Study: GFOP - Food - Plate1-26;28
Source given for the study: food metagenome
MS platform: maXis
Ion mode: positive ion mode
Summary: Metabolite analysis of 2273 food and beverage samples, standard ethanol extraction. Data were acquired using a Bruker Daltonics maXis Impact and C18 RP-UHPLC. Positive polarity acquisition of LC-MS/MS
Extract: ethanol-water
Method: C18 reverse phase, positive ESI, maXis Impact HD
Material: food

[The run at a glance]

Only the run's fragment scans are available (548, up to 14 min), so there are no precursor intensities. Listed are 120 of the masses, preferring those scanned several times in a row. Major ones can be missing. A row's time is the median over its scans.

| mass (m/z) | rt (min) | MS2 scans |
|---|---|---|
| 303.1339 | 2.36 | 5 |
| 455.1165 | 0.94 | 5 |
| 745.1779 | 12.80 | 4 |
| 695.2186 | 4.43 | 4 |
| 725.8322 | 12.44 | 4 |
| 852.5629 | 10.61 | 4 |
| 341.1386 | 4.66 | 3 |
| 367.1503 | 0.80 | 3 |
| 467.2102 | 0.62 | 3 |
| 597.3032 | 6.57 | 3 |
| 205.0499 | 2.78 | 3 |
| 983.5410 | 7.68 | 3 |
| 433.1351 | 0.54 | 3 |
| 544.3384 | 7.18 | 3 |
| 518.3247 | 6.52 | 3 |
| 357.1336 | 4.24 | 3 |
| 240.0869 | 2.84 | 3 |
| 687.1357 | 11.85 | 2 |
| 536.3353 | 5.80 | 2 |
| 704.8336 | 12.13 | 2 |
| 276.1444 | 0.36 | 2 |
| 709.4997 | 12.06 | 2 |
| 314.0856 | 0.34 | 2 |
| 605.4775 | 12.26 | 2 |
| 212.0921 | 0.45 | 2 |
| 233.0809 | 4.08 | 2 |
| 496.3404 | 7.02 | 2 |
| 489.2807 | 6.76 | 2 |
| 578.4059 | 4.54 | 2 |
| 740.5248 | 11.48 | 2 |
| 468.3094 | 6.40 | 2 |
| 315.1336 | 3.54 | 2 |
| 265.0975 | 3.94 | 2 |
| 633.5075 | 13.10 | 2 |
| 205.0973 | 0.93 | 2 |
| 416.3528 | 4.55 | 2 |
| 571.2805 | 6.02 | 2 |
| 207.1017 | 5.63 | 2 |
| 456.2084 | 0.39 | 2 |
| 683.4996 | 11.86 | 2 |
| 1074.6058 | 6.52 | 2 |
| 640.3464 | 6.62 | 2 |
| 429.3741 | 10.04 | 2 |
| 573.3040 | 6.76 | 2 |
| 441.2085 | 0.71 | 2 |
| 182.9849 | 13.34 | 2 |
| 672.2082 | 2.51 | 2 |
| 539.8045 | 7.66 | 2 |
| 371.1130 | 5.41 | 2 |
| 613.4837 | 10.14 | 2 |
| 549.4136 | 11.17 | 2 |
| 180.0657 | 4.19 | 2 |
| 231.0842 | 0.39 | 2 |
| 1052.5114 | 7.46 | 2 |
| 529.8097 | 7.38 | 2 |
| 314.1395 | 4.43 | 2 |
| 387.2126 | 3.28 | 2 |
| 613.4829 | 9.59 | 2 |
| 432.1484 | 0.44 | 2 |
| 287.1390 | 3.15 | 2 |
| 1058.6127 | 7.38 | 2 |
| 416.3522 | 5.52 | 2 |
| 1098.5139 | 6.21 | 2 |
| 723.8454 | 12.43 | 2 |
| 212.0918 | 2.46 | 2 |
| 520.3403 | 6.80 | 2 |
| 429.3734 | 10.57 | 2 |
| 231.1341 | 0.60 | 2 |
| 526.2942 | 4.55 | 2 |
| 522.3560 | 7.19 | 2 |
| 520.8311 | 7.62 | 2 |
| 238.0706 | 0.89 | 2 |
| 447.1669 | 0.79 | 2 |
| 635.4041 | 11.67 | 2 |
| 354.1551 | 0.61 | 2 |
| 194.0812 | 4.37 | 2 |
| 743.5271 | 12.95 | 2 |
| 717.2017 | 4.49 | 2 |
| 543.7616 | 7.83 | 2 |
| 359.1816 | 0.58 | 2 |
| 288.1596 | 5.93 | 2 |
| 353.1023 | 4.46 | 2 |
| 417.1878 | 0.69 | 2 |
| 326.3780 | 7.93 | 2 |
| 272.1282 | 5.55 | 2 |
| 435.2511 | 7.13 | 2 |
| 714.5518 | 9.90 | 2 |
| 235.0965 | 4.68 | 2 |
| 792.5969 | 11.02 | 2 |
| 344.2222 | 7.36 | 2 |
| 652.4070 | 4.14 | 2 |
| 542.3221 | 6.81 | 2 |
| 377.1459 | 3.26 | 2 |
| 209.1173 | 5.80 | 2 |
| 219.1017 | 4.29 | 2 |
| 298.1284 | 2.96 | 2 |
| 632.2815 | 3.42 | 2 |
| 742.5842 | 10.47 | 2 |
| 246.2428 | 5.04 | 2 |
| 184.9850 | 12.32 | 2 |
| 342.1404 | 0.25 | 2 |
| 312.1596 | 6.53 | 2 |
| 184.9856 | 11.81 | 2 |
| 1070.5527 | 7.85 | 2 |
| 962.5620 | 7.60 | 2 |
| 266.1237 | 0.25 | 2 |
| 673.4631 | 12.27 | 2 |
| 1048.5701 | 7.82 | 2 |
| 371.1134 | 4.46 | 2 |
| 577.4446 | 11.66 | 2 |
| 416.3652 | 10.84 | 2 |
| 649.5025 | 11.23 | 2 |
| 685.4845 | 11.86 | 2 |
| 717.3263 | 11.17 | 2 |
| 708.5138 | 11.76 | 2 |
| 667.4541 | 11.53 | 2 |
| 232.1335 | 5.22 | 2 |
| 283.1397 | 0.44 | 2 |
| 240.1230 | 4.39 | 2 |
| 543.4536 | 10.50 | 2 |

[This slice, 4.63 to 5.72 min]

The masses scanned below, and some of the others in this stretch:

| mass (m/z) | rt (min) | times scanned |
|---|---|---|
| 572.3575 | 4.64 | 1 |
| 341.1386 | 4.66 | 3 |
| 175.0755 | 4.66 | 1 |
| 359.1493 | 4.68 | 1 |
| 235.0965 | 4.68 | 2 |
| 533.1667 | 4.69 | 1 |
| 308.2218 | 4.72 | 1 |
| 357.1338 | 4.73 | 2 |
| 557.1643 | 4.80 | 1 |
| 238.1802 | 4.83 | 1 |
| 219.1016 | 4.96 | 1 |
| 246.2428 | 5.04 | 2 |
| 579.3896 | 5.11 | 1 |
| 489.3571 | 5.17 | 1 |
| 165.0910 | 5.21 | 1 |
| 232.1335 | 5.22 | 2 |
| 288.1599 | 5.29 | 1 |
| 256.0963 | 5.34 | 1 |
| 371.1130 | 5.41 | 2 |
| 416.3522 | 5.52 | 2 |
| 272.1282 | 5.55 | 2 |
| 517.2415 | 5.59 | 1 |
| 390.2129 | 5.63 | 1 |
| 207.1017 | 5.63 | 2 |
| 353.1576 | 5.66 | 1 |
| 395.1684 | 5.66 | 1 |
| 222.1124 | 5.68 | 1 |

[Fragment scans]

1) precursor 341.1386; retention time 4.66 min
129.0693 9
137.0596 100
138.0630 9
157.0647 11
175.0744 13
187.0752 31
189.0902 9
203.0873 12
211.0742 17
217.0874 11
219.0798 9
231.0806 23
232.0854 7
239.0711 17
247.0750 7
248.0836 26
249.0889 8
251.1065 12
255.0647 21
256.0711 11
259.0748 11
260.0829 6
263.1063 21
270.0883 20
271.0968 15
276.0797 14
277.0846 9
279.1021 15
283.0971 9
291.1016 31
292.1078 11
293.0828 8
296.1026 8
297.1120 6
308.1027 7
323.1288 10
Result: The ion is C20H21O5+. (p = 1.00).
Peak assignments: 129.0693 C10H9+; 137.0596 C8H9O2+; 157.0647 C11H9O+ (C9H12O4 lost); 187.0752 C12H11O2+ (C8H10O3 lost); 189.0902 C12H13O2+ (C8H8O3 lost); 219.0798 C16H11O+ (C4H10O4 lost); 231.0806 C17H11O+; 239.0711 C15H11O3+ (C5H10O2 lost); 247.0750 C17H11O2+; 248.0836 C17H12O2+•; 251.1065 C17H15O2+ (C3H6O3 lost); 255.0647 C15H11O4+ (C5H10O lost); 259.0748 C18H11O2+; 263.1063 C18H15O2+ (C2H6O3 lost); 270.0883 C16H14O4+•; 271.0968 C16H15O4+ (C4H6O lost); 279.1021 C18H15O3+ (C2H6O2 lost); 283.0971 C17H15O4+ (C3H6O lost); 291.1016 C19H15O3+; 297.1120 C18H17O4+ (C2H4O lost); 323.1288 C20H19O4+ (H2O lost)

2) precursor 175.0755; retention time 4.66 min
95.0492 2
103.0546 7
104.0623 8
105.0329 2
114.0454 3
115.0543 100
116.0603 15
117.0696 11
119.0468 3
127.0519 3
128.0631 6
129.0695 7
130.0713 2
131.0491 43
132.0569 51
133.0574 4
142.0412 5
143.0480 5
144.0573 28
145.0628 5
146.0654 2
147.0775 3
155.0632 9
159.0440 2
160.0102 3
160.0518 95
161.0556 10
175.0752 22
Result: The ion is C11H11O2+. May be an in-source fragment. (p = 0.97).
Peak assignments: 103.0546 C8H7+ (C3H4O2 lost); 115.0543 C9H7+ (C2H4O2 lost); 117.0696 C9H9+ (C2H2O2 lost); 129.0695 C10H9+ (CH2O2 lost); 131.0491 C9H7O+ (C2H4O lost); 132.0569 C9H8O+•; 144.0573 C10H8O+•; 160.0518 C10H8O2+•; 175.0752 C11H11O2+ precursor

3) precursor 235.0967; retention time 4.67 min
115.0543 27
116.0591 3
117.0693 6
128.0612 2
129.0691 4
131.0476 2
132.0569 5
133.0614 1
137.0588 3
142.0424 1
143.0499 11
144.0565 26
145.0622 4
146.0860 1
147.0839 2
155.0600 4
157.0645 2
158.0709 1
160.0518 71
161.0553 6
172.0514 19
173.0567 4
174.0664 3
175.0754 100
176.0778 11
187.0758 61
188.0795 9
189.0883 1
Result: The ion is C13H15O4+. (p = 1.00).
Structure candidates for C13H16O5 [M+H-H2O]+, most likely first: COc1cc(C2OCC3C(O)OCC23)ccc1O (in silico) 11%; not listed 89%
Peak assignments: 115.0543 C9H7+ (C4H8O4 lost); 117.0693 C9H9+ (C4H6O4 lost); 143.0499 C10H7O+ (C3H8O3 lost); 144.0565 C10H8O+•; 160.0518 C10H8O2+•; 172.0514 C11H8O2+•; 175.0754 C11H11O2+ (C2H4O2 lost); 187.0758 C12H11O2+ (CH4O2 lost)

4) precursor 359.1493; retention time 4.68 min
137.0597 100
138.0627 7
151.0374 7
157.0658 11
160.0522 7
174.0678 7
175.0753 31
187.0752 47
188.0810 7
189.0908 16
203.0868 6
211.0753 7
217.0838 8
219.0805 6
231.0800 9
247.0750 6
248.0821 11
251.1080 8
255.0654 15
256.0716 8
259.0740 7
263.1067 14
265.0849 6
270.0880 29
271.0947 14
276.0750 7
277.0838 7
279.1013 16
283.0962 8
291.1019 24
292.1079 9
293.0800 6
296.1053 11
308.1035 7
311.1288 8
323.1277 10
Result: Putatively pinoresinol (C20H22O6, [M+H]+): COc1cc(C2OCC3C(c4ccc(O)c(OC)c4)OCC23)ccc1O.
Peak assignments: 137.0597 C8H9O2+; 157.0658 C11H9O+; 175.0753 C11H11O2+ (C9H12O4 lost); 187.0752 C12H11O2+ (C8H12O4 lost); 189.0908 C12H13O2+ (C8H10O4 lost); 211.0753 C14H11O2+ (C6H12O4 lost); 231.0800 C17H11O+; 247.0750 C17H11O2+; 255.0654 C15H11O4+ (C5H12O2 lost); 263.1067 C18H15O2+; 270.0880 C16H14O4+•; 279.1013 C18H15O3+; 283.0962 C17H15O4+ (C3H8O2 lost); 291.1019 C19H15O3+; 293.0800 C18H13O4+; 296.1053 C18H16O4+•; 311.1288 C19H19O4+ (CH4O2 lost); 323.1277 C20H19O4+ (2 H2O lost)

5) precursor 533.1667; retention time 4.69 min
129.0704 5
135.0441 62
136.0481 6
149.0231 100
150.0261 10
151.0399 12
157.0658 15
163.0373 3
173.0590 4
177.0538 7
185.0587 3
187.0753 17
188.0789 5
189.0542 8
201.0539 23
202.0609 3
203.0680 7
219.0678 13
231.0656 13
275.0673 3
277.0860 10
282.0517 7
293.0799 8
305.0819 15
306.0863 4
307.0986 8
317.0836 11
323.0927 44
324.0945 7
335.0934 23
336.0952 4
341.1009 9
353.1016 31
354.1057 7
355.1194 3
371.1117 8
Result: [M+H]+ of C26H28O12; a weak lead is OCC1OC(OC2OC(c3ccc4c(c3)OCO4)C3COC(c4ccc5c(c4)OCO5)C23)C(O)C(O)C1O or something close to it. (p = 0.50).
Structure candidates for C26H28O12 [M+H]+, most likely first: OCC1OC(OC2OC(c3ccc4c(c3)OCO4)C3COC(c4ccc5c(c4)OCO5)C23)C(O)C(O)C1O 24%; Sesaminol glucoside, OCC1OC(Oc2cc3c(cc2C2OCC4C(c5ccc6c(c5)OCO6)OCC24)OCO3)C(O)C(O)C1O 5%; not listed 71%
Peak assignments: 129.0704 C10H9+; 135.0441 C8H7O2+; 149.0231 C8H5O3+; 151.0399 C8H7O3+; 157.0658 C11H9O+; 177.0538 C10H9O3+; 187.0753 C12H11O2+; 189.0542 C11H9O3+; 201.0539 C12H9O3+; 231.0656 C13H11O4+; 277.0860 C18H13O3+; 293.0799 C18H13O4+; 305.0819 C19H13O4+; 341.1009 C19H17O6+ (C7H12O6 lost); 353.1016 C20H17O6+ (C6H12O6 lost); 371.1117 C20H19O7+ (C6H10O5 lost)

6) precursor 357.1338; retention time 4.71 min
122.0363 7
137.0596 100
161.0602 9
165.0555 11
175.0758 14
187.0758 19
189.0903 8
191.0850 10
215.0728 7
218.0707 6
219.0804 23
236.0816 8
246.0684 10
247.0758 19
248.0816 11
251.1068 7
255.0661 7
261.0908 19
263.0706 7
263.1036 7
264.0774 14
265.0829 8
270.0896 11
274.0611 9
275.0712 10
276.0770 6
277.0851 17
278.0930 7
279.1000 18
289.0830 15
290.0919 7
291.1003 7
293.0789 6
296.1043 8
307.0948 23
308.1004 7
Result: Ion C20H21O6+, likely [M+H]+ of C20H20O6; structure open. (p = 0.92).
Structure candidates, most likely first: Conidendrin, COc1cc(C2c3cc(O)c(OC)cc3CC3C(=O)OCC32)ccc1O as [M+H]+ 22%; Acutissimalignan b, COc1cc(C=C2C(=O)OCC2Cc2ccc(O)c(OC)c2)ccc1O as [M+H]+ 10%; Hydroxymatairesinol, COc1cc(CC2C(=O)OCC2C(O)c2ccc(O)c(OC)c2)ccc1O as [M+H-H2O]+ 5%; Pluviatolide, COc1cc(CC2C(=O)OCC2Cc2ccc3c(c2)OCO3)ccc1O as [M+H]+ 5%; not listed 58%
Peak assignments: 137.0596 C8H9O2+; 161.0602 C10H9O2+ (C10H12O4 lost); 165.0555 C9H9O3+ (C11H12O3 lost); 175.0758 C11H11O2+ (C9H10O4 lost); 187.0758 C12H11O2+ (C8H10O4 lost); 189.0903 C12H13O2+ (C8H8O4 lost); 191.0850 C15H11+ (C5H10O6 lost); 219.0804 C16H11O+ (C4H10O5 lost); 247.0758 C17H11O2+; 251.1068 C17H15O2+ (C3H6O4 lost); 255.0661 C15H11O4+ (C5H10O2 lost); 261.0908 C18H13O2+; 263.0706 C17H11O3+; 264.0774 C17H12O3+•; 270.0896 C16H14O4+•; 275.0712 C18H11O3+; 277.0851 C18H13O3+

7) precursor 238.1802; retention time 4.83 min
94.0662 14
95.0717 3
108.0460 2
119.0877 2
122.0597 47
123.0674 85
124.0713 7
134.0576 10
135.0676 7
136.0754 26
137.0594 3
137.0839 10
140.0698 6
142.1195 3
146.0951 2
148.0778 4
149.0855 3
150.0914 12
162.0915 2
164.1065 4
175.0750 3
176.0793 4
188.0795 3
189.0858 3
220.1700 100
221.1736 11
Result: Level 3: related to the [M+H]+ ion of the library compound, CCCCCC(O)C=CCNc1ccc(OC)cc1, with -C2H2 (-26.0157 Da). Formula C14H23NO2, [M+H]+. The scaffold is a hypothesis.
Peak assignments: 122.0597 C7H8NO+ (C7H16O lost); 123.0674 C7H9NO+•; 136.0754 C8H10NO+ (C6H14O lost); 150.0914 C9H12NO+ (C5H12O lost); 164.1065 C10H14NO+ (C4H10O lost); 220.1700 C14H22NO+ (H2O lost)

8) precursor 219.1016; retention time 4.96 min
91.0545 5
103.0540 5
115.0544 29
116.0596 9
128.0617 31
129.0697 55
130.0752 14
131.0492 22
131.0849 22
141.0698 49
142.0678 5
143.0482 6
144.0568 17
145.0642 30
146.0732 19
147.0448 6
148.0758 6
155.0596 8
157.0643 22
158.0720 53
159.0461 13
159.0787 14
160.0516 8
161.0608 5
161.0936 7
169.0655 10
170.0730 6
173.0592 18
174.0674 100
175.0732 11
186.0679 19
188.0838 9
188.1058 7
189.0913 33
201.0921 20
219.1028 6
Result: The ion is C13H15O3+. (p = 1.00).
Peak assignments: 91.0545 C7H7+ (C6H8O3 lost); 103.0540 C8H7+ (C5H8O3 lost); 115.0544 C9H7+ (C4H8O3 lost); 128.0617 C10H8+•; 129.0697 C10H9+ (C3H6O3 lost); 131.0492 C9H7O+ (C4H8O2 lost); 131.0849 C10H11+ (C3H4O3 lost); 141.0698 C11H9+ (C2H6O3 lost); 143.0482 C10H7O+ (C3H8O2 lost); 144.0568 C10H8O+•; 145.0642 C10H9O+ (C3H6O2 lost); 146.0732 C10H10O+•; 147.0448 C9H7O2+ (C4H8O lost); 157.0643 C11H9O+ (C2H6O2 lost); 158.0720 C11H10O+•; 169.0655 C12H9O+; 173.0592 C11H9O2+ (C2H6O lost); 174.0674 C11H10O2+•; 186.0679 C12H10O2+•; 189.0913 C12H13O2+ (CH2O lost); 219.1028 C13H15O3+ precursor

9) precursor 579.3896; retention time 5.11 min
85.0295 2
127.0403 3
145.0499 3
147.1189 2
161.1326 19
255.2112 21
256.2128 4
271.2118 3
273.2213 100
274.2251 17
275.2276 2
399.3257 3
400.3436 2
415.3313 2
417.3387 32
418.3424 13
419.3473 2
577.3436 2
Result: Likely Timosaponin a1, CC1CCC2(OC1)OC1CC3C4CCC5CC(OC6OC(CO)C(O)C(O)C6O)CCC5(C)C4CCC3(C)C1C2C or a close isomer (C33H54O8, [M+H]+). (p = 0.72).
Structure candidates, most likely first: Timosaponin a1, CC1CCC2(OC1)OC1CC3C4CCC5CC(OC6OC(CO)C(O)C(O)C6O)CCC5(C)C4CCC3(C)C1C2C as [M+H]+ 18%; Asparagoside B, CC(CCC1(O)OC2CC3C4CCC5CC(O)CCC5(C)C4CCC3(C)C2C1C)COC1OC(CO)C(O)C(O)C1O as [M+H-H2O]+ 7%; not listed 75%
Peak assignments: 161.1326 C12H17+; 255.2112 C19H27+; 273.2213 C19H29O+

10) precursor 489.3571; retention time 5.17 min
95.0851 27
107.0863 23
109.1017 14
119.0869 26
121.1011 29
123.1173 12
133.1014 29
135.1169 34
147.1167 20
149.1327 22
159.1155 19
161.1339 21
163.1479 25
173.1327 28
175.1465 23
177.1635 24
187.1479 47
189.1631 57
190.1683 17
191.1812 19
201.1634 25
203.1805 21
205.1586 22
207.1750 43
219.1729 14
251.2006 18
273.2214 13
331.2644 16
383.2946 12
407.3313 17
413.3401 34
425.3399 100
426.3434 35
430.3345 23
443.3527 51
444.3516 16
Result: Ion C30H49O5+, likely [M+H]+ of C30H48O5; structure open. (p = 0.87). Likely class: Prenol lipids.
Structure candidates for C30H48O5 [M+H]+, most likely first: euscaphic acid, CC1CCC2(C(=O)O)CCC3(C)C(=CCC4C5(C)CC(O)C(O)C(C)(C)C5CCC43C)C2C1(C)O 11%; bayogenin, CC1(C)CCC2(C(=O)O)CCC3(C)C(=CCC4C5(C)CC(O)C(O)C(C)(CO)C5CCC43C)C2C1 4%; not listed 85%
Peak assignments: 95.0851 C7H11+; 107.0863 C8H11+; 109.1017 C8H13+; 121.1011 C9H13+; 123.1173 C9H15+; 133.1014 C10H13+; 135.1169 C10H15+; 147.1167 C11H15+; 149.1327 C11H17+; 163.1479 C12H19+; 173.1327 C13H17+; 177.1635 C13H21+; 187.1479 C14H19+; 189.1631 C14H21+; 201.1634 C15H21+; 205.1586 C14H21O+; 207.1750 C14H23O+; 251.2006 C16H27O2+; 273.2214 C19H29O+; 331.2644 C22H35O2+ (C8H14O3 lost); 383.2946 C26H39O2+ (C4H10O3 lost); 407.3313 C29H43O+; 413.3401 C28H45O2+ (C2H4O3 lost); 443.3527 C29H47O3+ (CH2O2 lost)

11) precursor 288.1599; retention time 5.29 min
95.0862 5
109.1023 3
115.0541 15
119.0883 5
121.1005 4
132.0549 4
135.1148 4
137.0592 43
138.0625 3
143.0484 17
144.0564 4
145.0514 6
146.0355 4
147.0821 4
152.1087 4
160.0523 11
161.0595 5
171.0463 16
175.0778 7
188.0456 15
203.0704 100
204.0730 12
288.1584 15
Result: The ion is C17H22NO3+. (p = 1.00). Likely class: Phenols.
Peak assignments: 95.0862 C7H11+ (C10H11NO3 lost); 115.0541 C9H7+ (C8H15NO3 lost); 121.1005 C9H13+ (C8H9NO3 lost); 137.0592 C8H9O2+ (C9H13NO lost); 143.0484 C10H7O+ (C7H15NO2 lost); 160.0523 C10H8O2+•; 161.0595 C10H9O2+ (C7H13NO lost); 203.0704 C12H11O3+ (C5H11N lost); 288.1584 C17H22NO3+ precursor

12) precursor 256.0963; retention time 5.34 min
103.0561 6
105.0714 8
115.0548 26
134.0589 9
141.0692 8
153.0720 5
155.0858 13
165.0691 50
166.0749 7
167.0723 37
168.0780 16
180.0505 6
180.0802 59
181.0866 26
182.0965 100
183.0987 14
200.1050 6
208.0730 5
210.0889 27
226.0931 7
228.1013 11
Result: Ion C15H14NO3+, likely [M+H]+ of C15H13NO3; structure open. (p = 0.97).
Structure candidates for C15H13NO3 [M+H]+, most likely first: O=Cc1ccc2n1C(Cc1ccccc1)C(=O)OC2 37%; O=C(O)Cc1cc2c([nH]1)C(=O)c1ccccc1CC2 4%; not listed 59%
Peak assignments: 115.0548 C9H7+ (C6H7NO3 lost); 141.0692 C11H9+ (C4H5NO3 lost); 155.0858 C12H11+ (C3H3NO3 lost); 165.0691 C13H9+ (C2H5NO3 lost); 167.0723 C12H9N+•; 180.0802 C13H10N+ (C2H4O3 lost); 182.0965 C13H12N+ (C2H2O3 lost); 228.1013 C14H14NO2+ (CO lost)

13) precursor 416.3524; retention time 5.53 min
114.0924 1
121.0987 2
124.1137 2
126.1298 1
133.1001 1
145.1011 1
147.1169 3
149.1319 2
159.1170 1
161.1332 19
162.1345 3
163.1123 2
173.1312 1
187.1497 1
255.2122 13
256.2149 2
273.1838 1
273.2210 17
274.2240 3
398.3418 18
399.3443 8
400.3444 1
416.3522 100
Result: Tomatidine, CC1CCC2(NC1)OC1CC3C4CCC5CC(O)CCC5(C)C4CCC3(C)C1C2C or a close isomer (C27H45NO2, [M+H]+). (p = 0.98). Likely class: Steroids and steroid derivatives.
Structure candidates for C27H45NO2 [M+H]+, most likely first: Tomatidine, CC1CCC2(NC1)OC1CC3C4CCC5CC(O)CCC5(C)C4CCC3(C)C1C2C 45%; not listed 55%
Peak assignments: 145.1011 C11H13+; 147.1169 C11H15+; 149.1319 C11H17+; 159.1170 C12H15+; 161.1332 C12H17+; 163.1123 C11H15O+; 273.2210 C19H29O+ (C8H17NO lost); 398.3418 C27H44NO+ (H2O lost); 416.3522 C27H46NO2+ precursor

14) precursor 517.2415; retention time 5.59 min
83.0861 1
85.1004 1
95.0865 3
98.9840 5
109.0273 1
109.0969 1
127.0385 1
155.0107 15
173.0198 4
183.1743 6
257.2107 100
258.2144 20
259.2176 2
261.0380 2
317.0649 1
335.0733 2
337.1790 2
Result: Tentatively the lipid LPI 12:0 (C21H41O12P, [M+H]+). (p = 0.67).
Peak assignments: 98.9840 H4O4P+; 155.0107 C3H8O5P+; 183.1743 C12H23O+; 257.2107 C15H29O3+

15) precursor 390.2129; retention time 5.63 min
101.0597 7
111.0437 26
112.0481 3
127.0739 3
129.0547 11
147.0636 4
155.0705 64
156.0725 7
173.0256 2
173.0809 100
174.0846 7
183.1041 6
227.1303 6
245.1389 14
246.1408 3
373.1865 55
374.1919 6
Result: Ion C18H32NO8+, likely [M+NH4]+ of C18H28O8; structure open. (p = 0.99). Likely class: Carboxylic acids and derivatives.
Structure candidates for C18H28O8 [M+NH4]+, most likely first: O=C1CCCCC(=O)OCCOC(=O)CCCCC(=O)OCCCCO1 (in silico) 11%; not listed 89%
Peak assignments: 101.0597 C5H9O2+; 111.0437 C6H7O2+; 129.0547 C6H9O3+; 155.0705 C8H11O3+; 173.0809 C8H13O4+; 245.1389 C12H21O5+ (C6H11NO3 lost); 373.1865 C18H29O8+ (NH3 lost)

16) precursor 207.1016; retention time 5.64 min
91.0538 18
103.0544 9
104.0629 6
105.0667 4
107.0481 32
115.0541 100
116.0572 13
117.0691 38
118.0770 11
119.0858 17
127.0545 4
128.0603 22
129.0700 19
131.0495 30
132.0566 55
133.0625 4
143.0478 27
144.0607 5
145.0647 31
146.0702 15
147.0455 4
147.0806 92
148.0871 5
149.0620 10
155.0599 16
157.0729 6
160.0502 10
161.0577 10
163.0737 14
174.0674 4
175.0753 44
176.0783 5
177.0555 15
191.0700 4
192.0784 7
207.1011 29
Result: The ion is C12H15O3+. (p = 1.00).
Structure candidates for C12H14O3 [M+H]+, most likely first: 1,3-dimethoxy-5,6-dihydronaphthalen-2-ol, COc1cc2c(c(OC)c1O)C=CCC2 7%; 4-[(1E)-buta-1,3-dienyl]-2,6-dimethoxyphenol, C=CC=Cc1cc(OC)c(O)c(OC)c1 5%; not listed 88%
Peak assignments: 91.0538 C7H7+ (C5H8O3 lost); 103.0544 C8H7+ (C4H8O3 lost); 115.0541 C9H7+ (C3H8O3 lost); 117.0691 C9H9+ (C3H6O3 lost); 118.0770 C9H10+•; 119.0858 C9H11+ (C3H4O3 lost); 127.0545 C10H7+; 129.0700 C10H9+ (C2H6O3 lost); 131.0495 C9H7O+ (C3H8O2 lost); 132.0566 C9H8O+•; 145.0647 C10H9O+ (C2H6O2 lost); 147.0806 C10H11O+ (C2H4O2 lost); 175.0753 C11H11O2+ (CH4O lost); 177.0555 C10H9O3+ (C2H6 lost); 191.0700 C11H11O3+ (CH4 lost); 207.1011 C12H15O3+ precursor

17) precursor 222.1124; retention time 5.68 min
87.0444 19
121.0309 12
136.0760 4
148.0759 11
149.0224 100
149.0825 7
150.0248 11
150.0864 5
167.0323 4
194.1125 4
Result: Ion formula probably C12H16NO3+. This spectrum alone may not be enough to confirm it. (p = 0.60).
Structure candidates for C12H15NO3 [M+H]+, most likely first: 4-(diethylcarbamoyl)benzoic acid, CCN(CC)C(=O)c1ccc(C(=O)O)cc1 16%; N,N-diethyl-1,3-benzodioxole-5-carboxamide, CCN(CC)C(=O)c1ccc2c(c1)OCO2 4%; not listed 80%
Peak assignments: 87.0444 C4H7O2+ (C8H9NO lost); 136.0760 C8H10NO+ (C4H6O2 lost); 148.0759 C9H10NO+ (C3H6O2 lost); 149.0224 C8H5O3+ (C4H11N lost)

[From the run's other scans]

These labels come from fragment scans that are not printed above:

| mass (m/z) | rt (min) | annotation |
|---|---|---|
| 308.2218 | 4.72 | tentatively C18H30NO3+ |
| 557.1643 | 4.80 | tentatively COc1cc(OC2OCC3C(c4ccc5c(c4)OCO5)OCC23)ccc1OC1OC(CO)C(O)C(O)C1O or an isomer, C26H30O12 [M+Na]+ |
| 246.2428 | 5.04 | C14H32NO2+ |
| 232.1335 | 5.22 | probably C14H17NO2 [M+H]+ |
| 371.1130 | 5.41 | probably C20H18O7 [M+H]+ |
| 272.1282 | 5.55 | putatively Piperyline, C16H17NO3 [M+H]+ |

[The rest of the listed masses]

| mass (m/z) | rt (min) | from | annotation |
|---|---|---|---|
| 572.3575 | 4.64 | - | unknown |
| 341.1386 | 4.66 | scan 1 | C20H21O5+ |
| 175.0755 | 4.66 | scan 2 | probably C11H11O2+ |
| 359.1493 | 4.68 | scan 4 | putatively pinoresinol, C20H22O6 [M+H]+ |
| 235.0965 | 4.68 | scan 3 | C13H15O4+ |
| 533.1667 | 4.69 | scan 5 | tentatively OCC1OC(OC2OC(c3ccc4c(c3)OCO4)C3COC(c4ccc5c(c4)OCO5)C23)C(O)C(O)C1O or an isomer, C26H28O12 [M+H]+ |
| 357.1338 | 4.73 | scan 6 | probably C20H20O6 [M+H]+ |
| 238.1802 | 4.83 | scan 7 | probably C14H23NO2 [M+H]+ |
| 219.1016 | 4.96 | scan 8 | C13H15O3+ |
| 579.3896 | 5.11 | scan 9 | likely Timosaponin a1 or an isomer, C33H54O8 [M+H]+ |
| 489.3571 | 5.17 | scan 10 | probably C30H48O5 [M+H]+ |
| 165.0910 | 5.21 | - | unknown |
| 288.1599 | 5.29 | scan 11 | C17H22NO3+ |
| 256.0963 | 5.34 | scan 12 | probably C15H13NO3 [M+H]+ |
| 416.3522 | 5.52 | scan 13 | Tomatidine or an isomer, C27H45NO2 [M+H]+ |
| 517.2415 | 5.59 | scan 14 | tentatively LPI 12:0, C21H41O12P [M+H]+, often an added standard |
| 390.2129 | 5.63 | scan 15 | probably C18H28O8 [M+NH4]+ |
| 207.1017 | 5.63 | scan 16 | C12H15O3+ |
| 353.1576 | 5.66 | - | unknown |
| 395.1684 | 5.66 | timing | probably [M+Na]+ of the molecule that gives 390.2129 (C18H28O8) |
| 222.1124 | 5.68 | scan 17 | tentatively C12H16NO3+ |

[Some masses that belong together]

- At 5.63 min, 2 masses probably come from one molecule, C18H28O8: 390.2129 [M+NH4]+ and 395.1684 [M+Na]+.